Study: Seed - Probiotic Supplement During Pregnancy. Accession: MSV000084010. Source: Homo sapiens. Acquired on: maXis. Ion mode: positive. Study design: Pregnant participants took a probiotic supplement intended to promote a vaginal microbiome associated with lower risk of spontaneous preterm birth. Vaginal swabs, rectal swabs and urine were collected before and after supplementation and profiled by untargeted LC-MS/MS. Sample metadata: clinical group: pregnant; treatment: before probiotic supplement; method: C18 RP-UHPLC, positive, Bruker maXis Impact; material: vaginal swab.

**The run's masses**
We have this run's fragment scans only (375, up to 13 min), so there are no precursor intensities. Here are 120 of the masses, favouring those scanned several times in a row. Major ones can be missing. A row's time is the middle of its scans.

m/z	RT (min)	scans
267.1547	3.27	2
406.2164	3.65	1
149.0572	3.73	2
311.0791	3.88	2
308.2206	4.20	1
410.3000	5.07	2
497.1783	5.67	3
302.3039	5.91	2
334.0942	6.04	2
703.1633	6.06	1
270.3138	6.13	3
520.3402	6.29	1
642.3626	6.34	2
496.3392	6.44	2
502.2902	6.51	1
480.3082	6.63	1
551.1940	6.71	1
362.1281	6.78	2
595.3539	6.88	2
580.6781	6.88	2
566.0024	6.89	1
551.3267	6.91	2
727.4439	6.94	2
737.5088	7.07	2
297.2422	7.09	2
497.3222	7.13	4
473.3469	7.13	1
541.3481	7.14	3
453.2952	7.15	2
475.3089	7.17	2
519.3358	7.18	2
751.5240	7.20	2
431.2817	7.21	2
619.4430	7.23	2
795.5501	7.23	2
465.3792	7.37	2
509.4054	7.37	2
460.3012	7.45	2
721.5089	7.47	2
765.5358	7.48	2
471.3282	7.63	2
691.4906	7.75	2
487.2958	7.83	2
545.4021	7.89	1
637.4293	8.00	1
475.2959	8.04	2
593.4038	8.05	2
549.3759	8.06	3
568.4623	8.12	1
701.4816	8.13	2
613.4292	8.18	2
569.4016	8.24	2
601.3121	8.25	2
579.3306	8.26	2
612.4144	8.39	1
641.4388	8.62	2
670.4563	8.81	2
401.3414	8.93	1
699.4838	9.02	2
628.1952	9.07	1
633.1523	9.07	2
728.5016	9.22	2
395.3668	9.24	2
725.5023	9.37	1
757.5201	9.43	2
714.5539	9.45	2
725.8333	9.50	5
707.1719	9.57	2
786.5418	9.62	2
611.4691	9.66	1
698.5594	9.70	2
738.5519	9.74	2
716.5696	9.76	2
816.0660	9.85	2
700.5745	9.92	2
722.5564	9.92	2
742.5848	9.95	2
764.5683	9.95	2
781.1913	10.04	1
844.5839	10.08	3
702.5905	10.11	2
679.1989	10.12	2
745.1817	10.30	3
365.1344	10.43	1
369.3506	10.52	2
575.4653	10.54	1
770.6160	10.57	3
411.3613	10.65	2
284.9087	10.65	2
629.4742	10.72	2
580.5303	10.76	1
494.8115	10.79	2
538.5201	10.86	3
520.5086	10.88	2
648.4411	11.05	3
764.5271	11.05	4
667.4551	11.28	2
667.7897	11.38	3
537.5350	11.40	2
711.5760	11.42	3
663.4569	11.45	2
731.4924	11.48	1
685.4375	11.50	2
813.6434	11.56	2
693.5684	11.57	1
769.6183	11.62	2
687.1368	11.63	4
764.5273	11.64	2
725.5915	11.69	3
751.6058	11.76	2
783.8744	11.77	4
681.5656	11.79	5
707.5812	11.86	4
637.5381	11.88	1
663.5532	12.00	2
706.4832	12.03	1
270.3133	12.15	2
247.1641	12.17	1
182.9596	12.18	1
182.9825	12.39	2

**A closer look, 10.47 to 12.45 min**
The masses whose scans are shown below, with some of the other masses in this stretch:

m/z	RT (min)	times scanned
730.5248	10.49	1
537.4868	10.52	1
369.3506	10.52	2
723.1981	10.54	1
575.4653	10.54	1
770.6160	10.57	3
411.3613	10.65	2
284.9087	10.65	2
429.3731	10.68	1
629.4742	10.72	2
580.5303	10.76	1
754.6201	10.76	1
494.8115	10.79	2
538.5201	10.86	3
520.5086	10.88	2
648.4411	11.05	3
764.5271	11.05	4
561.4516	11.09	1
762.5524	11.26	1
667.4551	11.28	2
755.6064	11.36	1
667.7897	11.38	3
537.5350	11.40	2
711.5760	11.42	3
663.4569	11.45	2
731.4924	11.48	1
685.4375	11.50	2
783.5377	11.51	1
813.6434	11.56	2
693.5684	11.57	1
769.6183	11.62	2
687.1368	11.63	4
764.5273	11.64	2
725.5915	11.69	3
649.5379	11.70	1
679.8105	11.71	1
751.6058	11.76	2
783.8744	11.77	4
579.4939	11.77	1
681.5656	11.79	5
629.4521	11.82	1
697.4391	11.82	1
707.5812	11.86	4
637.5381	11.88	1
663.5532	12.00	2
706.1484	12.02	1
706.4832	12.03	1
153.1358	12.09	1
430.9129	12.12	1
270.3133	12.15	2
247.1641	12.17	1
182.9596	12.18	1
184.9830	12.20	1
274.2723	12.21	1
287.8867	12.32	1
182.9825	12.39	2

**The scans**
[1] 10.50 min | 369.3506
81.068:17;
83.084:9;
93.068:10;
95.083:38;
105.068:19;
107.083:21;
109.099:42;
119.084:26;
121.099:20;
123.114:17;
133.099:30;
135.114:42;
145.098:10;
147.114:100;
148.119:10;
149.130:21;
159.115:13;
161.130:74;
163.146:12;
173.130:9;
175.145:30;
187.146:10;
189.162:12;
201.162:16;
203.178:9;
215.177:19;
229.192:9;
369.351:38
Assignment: The ion is C27H45+. Estimated probability 1.00. Likely class: Steroids and steroid derivatives.
Peak assignments:
  81.068 C6H9+
  83.084 C6H11+
  93.068 C7H9+
  95.083 C7H11+
  105.068 C8H9+
  109.099 C8H13+
  119.084 C9H11+
  123.114 C9H15+
  133.099 C10H13+
  135.114 C10H15+
  145.098 C11H13+
  147.114 C11H15+
  149.130 C11H17+
  159.115 C12H15+
  161.130 C12H17+
  163.146 C12H19+
  173.130 C13H17+ (loss of C14H28)
  175.145 C13H19+ (loss of C14H26)
  187.146 C14H19+ (loss of C13H26)
  189.162 C14H21+ (loss of C13H24)
  201.162 C15H21+ (loss of C12H24)
  203.178 C15H23+ (loss of C12H22)
  215.177 C16H23+ (loss of C11H22)
  229.192 C17H25+ (loss of C10H20)
  369.351 precursor

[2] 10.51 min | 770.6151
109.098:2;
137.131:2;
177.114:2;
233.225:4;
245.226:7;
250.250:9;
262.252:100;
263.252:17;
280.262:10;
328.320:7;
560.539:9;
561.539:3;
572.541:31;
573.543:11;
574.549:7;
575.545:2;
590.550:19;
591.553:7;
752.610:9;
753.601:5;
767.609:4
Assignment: [M+H]+ of HexCer 38:2;O3, C44H83NO9. Estimated probability 0.99.
Peak assignments:
  233.225 C17H29+
  245.226 C18H29+
  250.250 C17H32N+
  262.252 C18H32N+
  280.262 C18H34NO+
  328.320 C20H42NO2+
  560.539 C37H70NO2+
  572.541 C38H70NO2+ (loss of C6H14O7)
  574.549 C38H72NO2+ (loss of C6H12O7)
  590.550 C38H72NO3+ (loss of C6H12O6)

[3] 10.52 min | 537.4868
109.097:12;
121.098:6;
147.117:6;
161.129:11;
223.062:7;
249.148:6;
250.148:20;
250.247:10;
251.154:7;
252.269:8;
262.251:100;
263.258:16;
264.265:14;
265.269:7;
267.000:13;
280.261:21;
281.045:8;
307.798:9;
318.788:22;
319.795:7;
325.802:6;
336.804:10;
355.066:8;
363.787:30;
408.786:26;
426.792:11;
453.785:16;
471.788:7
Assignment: Best ion formula, uncertain: C34H65O4+. Another ion of the same compound would help confirm this. Much of the strong signal is not assigned to this ion.

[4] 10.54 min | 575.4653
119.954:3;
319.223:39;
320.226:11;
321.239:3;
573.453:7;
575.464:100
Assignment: Best ion formula, uncertain: C34H64NaO5+. Estimated probability 0.58.
Peak assignments:
  319.223 C18H32NaO3+
  575.464 precursor

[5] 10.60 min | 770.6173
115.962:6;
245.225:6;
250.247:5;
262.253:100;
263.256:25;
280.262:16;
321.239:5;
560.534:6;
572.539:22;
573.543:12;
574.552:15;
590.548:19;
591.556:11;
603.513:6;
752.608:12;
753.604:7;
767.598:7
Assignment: [M+H]+ of HexCer 38:2;O3, C44H83NO9. Estimated probability 0.98.
Peak assignments:
  245.225 C18H29+
  262.253 C18H32N+
  280.262 C18H34NO+
  321.239 C20H33O3+
  560.534 C37H70NO2+
  572.539 C38H70NO2+ (loss of C6H14O7)
  574.552 C38H72NO2+ (loss of C6H12O7)
  590.548 C38H72NO3+ (loss of C6H12O6)
  603.513 C35H71O7+ (loss of C9H13NO2)
  752.608 C44H82NO8+ (loss of H2O)

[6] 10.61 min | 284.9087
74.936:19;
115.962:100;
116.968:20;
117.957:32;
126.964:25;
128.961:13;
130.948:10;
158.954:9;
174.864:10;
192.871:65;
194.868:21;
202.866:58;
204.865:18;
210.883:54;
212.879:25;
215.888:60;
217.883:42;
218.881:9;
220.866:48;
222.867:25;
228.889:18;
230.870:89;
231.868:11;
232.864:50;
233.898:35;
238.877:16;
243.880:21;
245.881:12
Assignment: Reads as inorganic or metal-containing ion. Estimated probability 0.80.

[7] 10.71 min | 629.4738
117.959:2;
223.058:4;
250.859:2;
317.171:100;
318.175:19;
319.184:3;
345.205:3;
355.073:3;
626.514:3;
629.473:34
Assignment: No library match. Candidate ion formulas, none certain: C37H66NaO6+ 0.09.

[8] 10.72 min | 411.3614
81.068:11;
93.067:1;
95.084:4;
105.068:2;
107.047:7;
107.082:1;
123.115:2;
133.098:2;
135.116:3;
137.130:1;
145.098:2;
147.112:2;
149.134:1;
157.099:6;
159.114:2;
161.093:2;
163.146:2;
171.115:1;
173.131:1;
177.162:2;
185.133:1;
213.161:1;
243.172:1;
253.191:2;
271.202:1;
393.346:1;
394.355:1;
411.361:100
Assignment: Best ion formula, uncertain: C29H47O+. Estimated probability 0.69. Likely class: Steroids and steroid derivatives.
Peak assignments:
  81.068 C6H9+
  95.084 C7H11+
  105.068 C8H9+
  107.047 C7H7O+
  123.115 C9H15+
  135.116 C10H15+
  137.130 C10H17+
  145.098 C11H13+
  157.099 C12H13+
  163.146 C12H19+
  171.115 C13H15+
  173.131 C13H17+
  177.162 C13H21+
  185.133 C14H17+
  213.161 C16H21+ (loss of C13H26O)
  243.172 C17H23O+ (loss of C12H24)
  253.191 C19H25+ (loss of C10H22O)
  271.202 C19H27O+ (loss of C10H20)
  393.346 C29H45+ (loss of H2O)
  411.361 precursor

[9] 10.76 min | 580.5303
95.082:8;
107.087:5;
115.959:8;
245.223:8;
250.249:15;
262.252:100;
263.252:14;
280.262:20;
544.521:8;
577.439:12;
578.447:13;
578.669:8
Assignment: Likely the lipid Cer 36:2;O3 (C36H69NO4, [M+H]+). Estimated probability 0.75.
Peak assignments:
  107.087 C8H11+
  245.223 C18H29+
  250.249 C17H32N+
  262.252 C18H32N+
  280.262 C18H34NO+

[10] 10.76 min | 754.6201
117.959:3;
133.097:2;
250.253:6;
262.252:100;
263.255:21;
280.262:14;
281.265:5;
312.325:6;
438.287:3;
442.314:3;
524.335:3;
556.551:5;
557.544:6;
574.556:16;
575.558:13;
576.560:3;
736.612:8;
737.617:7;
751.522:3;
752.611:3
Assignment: A weak lead: HexCer 38:2;O2, C44H83NO8, [M+H]+. Estimated probability 0.63.
Peak assignments:
  250.253 C17H32N+
  262.252 C18H32N+
  280.262 C18H34NO+
  312.325 C20H42NO+
  557.544 C35H73O4+ (loss of C9H11NO4)
  574.556 C38H72NO2+ (loss of C6H12O6)
  575.558 C42H71+
  736.612 C44H82NO7+ (loss of H2O)

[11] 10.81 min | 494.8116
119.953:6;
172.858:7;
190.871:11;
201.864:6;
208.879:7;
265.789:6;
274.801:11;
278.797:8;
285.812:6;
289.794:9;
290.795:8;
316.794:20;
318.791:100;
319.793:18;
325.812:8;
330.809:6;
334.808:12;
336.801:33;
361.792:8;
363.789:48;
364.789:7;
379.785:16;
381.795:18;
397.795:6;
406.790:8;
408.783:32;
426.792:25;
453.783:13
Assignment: Reads as inorganic or metal-containing ion. Estimated probability 0.80.

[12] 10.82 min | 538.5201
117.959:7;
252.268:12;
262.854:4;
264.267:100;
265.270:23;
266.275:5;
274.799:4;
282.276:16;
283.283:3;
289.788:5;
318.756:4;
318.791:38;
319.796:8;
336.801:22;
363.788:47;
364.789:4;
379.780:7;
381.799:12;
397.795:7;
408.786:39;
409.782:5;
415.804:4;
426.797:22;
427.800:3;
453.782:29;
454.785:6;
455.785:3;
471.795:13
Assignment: Lipid: Cer 18:1;O2/16:0 (C34H67NO3, [M+H]+). Double-bond positions are not determined.
Peak assignments:
  252.268 C17H34N+
  264.267 C18H34N+
  282.276 C18H36NO+

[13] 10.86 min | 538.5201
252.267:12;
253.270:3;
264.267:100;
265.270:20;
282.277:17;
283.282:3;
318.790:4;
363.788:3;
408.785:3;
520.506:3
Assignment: [M+H]+ of Cer 18:1;O2/16:0, C34H67NO3 (rule-based lipid annotation).
Peak assignments:
  252.267 C17H34N+
  264.267 C18H34N+
  282.277 C18H36NO+

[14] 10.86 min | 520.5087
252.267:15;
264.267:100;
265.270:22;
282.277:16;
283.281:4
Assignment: Elutes with scan 12, and the two masses fit one molecule, C34H67NO3, as [M+H]+ there and [M+H-H2O]+ here. Lipid: Cer 18:1;O2/16:0 (C34H67NO3, [M+H-H2O]+).
Peak assignments:
  252.267 C17H34N+
  264.267 C18H34N+
  282.277 C18H36NO+

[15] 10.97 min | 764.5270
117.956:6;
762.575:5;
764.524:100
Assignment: Best ion formula, uncertain: C43H75NO8P+. A better scan would help confirm this.

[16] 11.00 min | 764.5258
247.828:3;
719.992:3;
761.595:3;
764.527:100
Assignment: Best ion formula, uncertain: C43H75NO8P+. A better scan would help confirm this.

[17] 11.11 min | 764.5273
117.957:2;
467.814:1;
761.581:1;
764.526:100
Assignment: Best ion formula, uncertain: C43H75NO8P+. A better scan would help confirm this.

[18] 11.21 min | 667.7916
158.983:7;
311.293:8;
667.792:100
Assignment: Reads as inorganic or metal-containing ion. A better scan would help confirm this. Estimated probability 0.74.

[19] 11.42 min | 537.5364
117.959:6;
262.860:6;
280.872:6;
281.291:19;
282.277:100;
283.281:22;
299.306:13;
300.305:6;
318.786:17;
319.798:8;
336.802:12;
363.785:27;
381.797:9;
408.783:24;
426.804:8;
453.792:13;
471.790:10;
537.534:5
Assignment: [M+H]+ of C34H68N2O2; a weak lead is N-[2-(hexadecanoylamino)ethyl]hexadecanamide, CCCCCCCCCCCCCCCC(=O)NCCNC(=O)CCCCCCCCCCCCCCC or something close to it. Estimated probability 0.64. Likely class: Fatty Acyls.
Peak assignments:
  281.291 C18H37N2+
  282.277 C18H36NO+
  299.306 C18H39N2O+
  537.534 precursor

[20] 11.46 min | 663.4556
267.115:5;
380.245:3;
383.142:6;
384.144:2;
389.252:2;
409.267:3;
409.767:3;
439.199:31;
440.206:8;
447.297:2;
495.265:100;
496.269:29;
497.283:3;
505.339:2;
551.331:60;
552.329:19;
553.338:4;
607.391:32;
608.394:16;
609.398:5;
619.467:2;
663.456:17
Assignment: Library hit: Tris(2,4-di-tert-butylphenyl)phosphate; C42H63O4P; [M+H]+; CC(C)(C)c1ccc(OP(=O)(Oc2ccc(C(C)(C)C)cc2C(C)(C)C)Oc2ccc(C(C)(C)C)cc2C(C)(C)C)c(C(C)(C)C)c1. Class: Organic acids and derivatives / Organic phosphoric acids and derivatives.
Peak assignments:
  383.142 C22H24O4P+
  439.199 C26H32O4P+
  495.265 C30H40O4P+ (loss of C12H24)
  551.331 C34H48O4P+ (loss of C8H16)
  607.391 C38H56O4P+ (loss of C4H8)
  663.456 precursor

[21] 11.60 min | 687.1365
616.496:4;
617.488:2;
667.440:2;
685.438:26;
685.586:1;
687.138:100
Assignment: Reads as inorganic or metal-containing ion. A better scan would help confirm this. Estimated probability 0.71.

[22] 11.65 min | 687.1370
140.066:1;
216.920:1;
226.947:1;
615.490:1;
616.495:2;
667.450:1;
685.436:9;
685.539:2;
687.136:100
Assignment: Reads as inorganic or metal-containing ion. A better scan would help confirm this. Estimated probability 0.75.

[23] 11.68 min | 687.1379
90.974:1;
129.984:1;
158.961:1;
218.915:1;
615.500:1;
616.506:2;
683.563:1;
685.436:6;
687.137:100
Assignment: Reads as inorganic or metal-containing ion. A better scan would help confirm this. Estimated probability 0.78.

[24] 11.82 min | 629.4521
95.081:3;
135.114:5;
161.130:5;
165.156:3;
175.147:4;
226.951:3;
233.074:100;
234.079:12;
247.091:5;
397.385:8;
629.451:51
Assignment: Best ion formula, uncertain: C40H62NaO4+. Estimated probability 0.50.
Peak assignments:
  175.147 C13H19+
  233.074 C11H14NaO4+
  247.091 C12H16NaO4+
  397.385 C29H49+
  629.451 precursor
Possible structures for C40H62O4 [M+Na]+ (probability):
  CCC(CCC(C)C1CCC2C3CC=C4CC(OC(=O)CCc5ccc(OC)c(OC)c5)CCC4(C)C3CCC12C)C(C)C (in silico), p=0.17
  other, p=0.83

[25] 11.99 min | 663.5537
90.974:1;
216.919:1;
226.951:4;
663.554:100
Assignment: Reads as inorganic or metal-containing ion. A better scan would help confirm this. Estimated probability 0.78.

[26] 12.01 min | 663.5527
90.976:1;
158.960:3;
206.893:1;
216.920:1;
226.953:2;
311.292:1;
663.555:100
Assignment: Reads as inorganic or metal-containing ion. Estimated probability 0.80.

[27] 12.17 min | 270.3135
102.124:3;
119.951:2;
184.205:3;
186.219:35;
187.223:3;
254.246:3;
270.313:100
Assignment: The ion is C18H40N+. Estimated probability 1.00. Likely class: Organonitrogen compounds.
Peak assignments:
  184.205 C12H26N+ (loss of C6H14)
  186.219 C12H28N+ (loss of C6H12)
  270.313 precursor

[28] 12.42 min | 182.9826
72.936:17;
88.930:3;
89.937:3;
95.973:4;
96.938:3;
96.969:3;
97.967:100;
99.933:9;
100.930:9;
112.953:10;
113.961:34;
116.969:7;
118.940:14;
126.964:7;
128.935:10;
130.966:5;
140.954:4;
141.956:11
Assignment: Reads as inorganic or metal-containing ion. Estimated probability 0.80.

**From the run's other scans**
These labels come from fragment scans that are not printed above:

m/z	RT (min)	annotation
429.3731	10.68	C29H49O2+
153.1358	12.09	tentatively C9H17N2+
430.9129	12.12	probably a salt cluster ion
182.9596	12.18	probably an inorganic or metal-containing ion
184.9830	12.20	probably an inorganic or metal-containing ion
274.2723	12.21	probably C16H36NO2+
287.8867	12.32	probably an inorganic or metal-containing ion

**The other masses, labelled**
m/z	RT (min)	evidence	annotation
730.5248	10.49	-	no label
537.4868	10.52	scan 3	tentatively C34H65O4+ (the spectrum may be mixed)
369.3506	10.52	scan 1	C27H45+
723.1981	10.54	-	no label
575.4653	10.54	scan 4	tentatively C34H64NaO5+
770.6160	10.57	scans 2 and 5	HexCer 38:2;O3, C44H83NO9 [M+H]+
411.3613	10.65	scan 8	tentatively C29H47O+
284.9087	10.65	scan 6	probably an inorganic or metal-containing ion
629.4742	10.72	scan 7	no label
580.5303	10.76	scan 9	likely Cer 36:2;O3, C36H69NO4 [M+H]+
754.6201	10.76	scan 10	tentatively HexCer 38:2;O2, C44H83NO8 [M+H]+
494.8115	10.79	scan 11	probably an inorganic or metal-containing ion
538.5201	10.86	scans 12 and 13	Cer 18:1;O2/16:0, C34H67NO3 [M+H]+
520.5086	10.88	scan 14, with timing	probably [M+H-H2O]+ of the molecule that gives 538.5201 (Cer 18:1;O2/16:0)
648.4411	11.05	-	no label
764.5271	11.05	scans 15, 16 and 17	tentatively C43H75NO8P+
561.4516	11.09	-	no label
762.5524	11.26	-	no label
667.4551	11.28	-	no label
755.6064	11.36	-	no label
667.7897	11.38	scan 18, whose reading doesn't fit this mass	no label
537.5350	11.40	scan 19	tentatively N-[2-(hexadecanoylamino)ethyl]hexadecanamide or an isomer, C34H68N2O2 [M+H]+, usually a lab contaminant
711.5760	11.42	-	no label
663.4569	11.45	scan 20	putatively Tris(2,4-di-tert-butylphenyl)phosphate, C42H63O4P [M+H]+, usually a lab contaminant
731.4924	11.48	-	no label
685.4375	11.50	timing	probably [M+Na]+ of the molecule that gives 663.4569 (putatively Tris(2,4-di-tert-butylphenyl)phosphate), usually a lab contaminant
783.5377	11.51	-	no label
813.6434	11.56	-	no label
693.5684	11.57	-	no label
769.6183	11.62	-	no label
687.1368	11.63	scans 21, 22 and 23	probably an inorganic or metal-containing ion
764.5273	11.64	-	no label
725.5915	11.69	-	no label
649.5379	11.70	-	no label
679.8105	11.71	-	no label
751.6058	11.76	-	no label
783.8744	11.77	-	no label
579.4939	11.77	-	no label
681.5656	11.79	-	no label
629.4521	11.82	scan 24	tentatively C40H62NaO4+
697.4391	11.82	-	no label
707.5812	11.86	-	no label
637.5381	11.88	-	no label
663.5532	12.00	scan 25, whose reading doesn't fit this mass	no label
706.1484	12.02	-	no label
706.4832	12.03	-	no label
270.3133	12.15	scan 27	C18H40N+
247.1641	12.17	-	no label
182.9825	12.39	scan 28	probably an inorganic or metal-containing ion

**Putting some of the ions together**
- At 10.86 min, 2 masses probably come from one molecule, Cer 18:1;O2/16:0 (C34H67NO3): 538.5201 [M+H]+ and 520.5086 [M+H-H2O]+.
- At 11.45 min, 2 masses probably come from one molecule, putatively Tris(2,4-di-tert-butylphenyl)phosphate (C42H63O4P), usually a lab contaminant: 663.4569 [M+H]+ and 685.4375 [M+Na]+.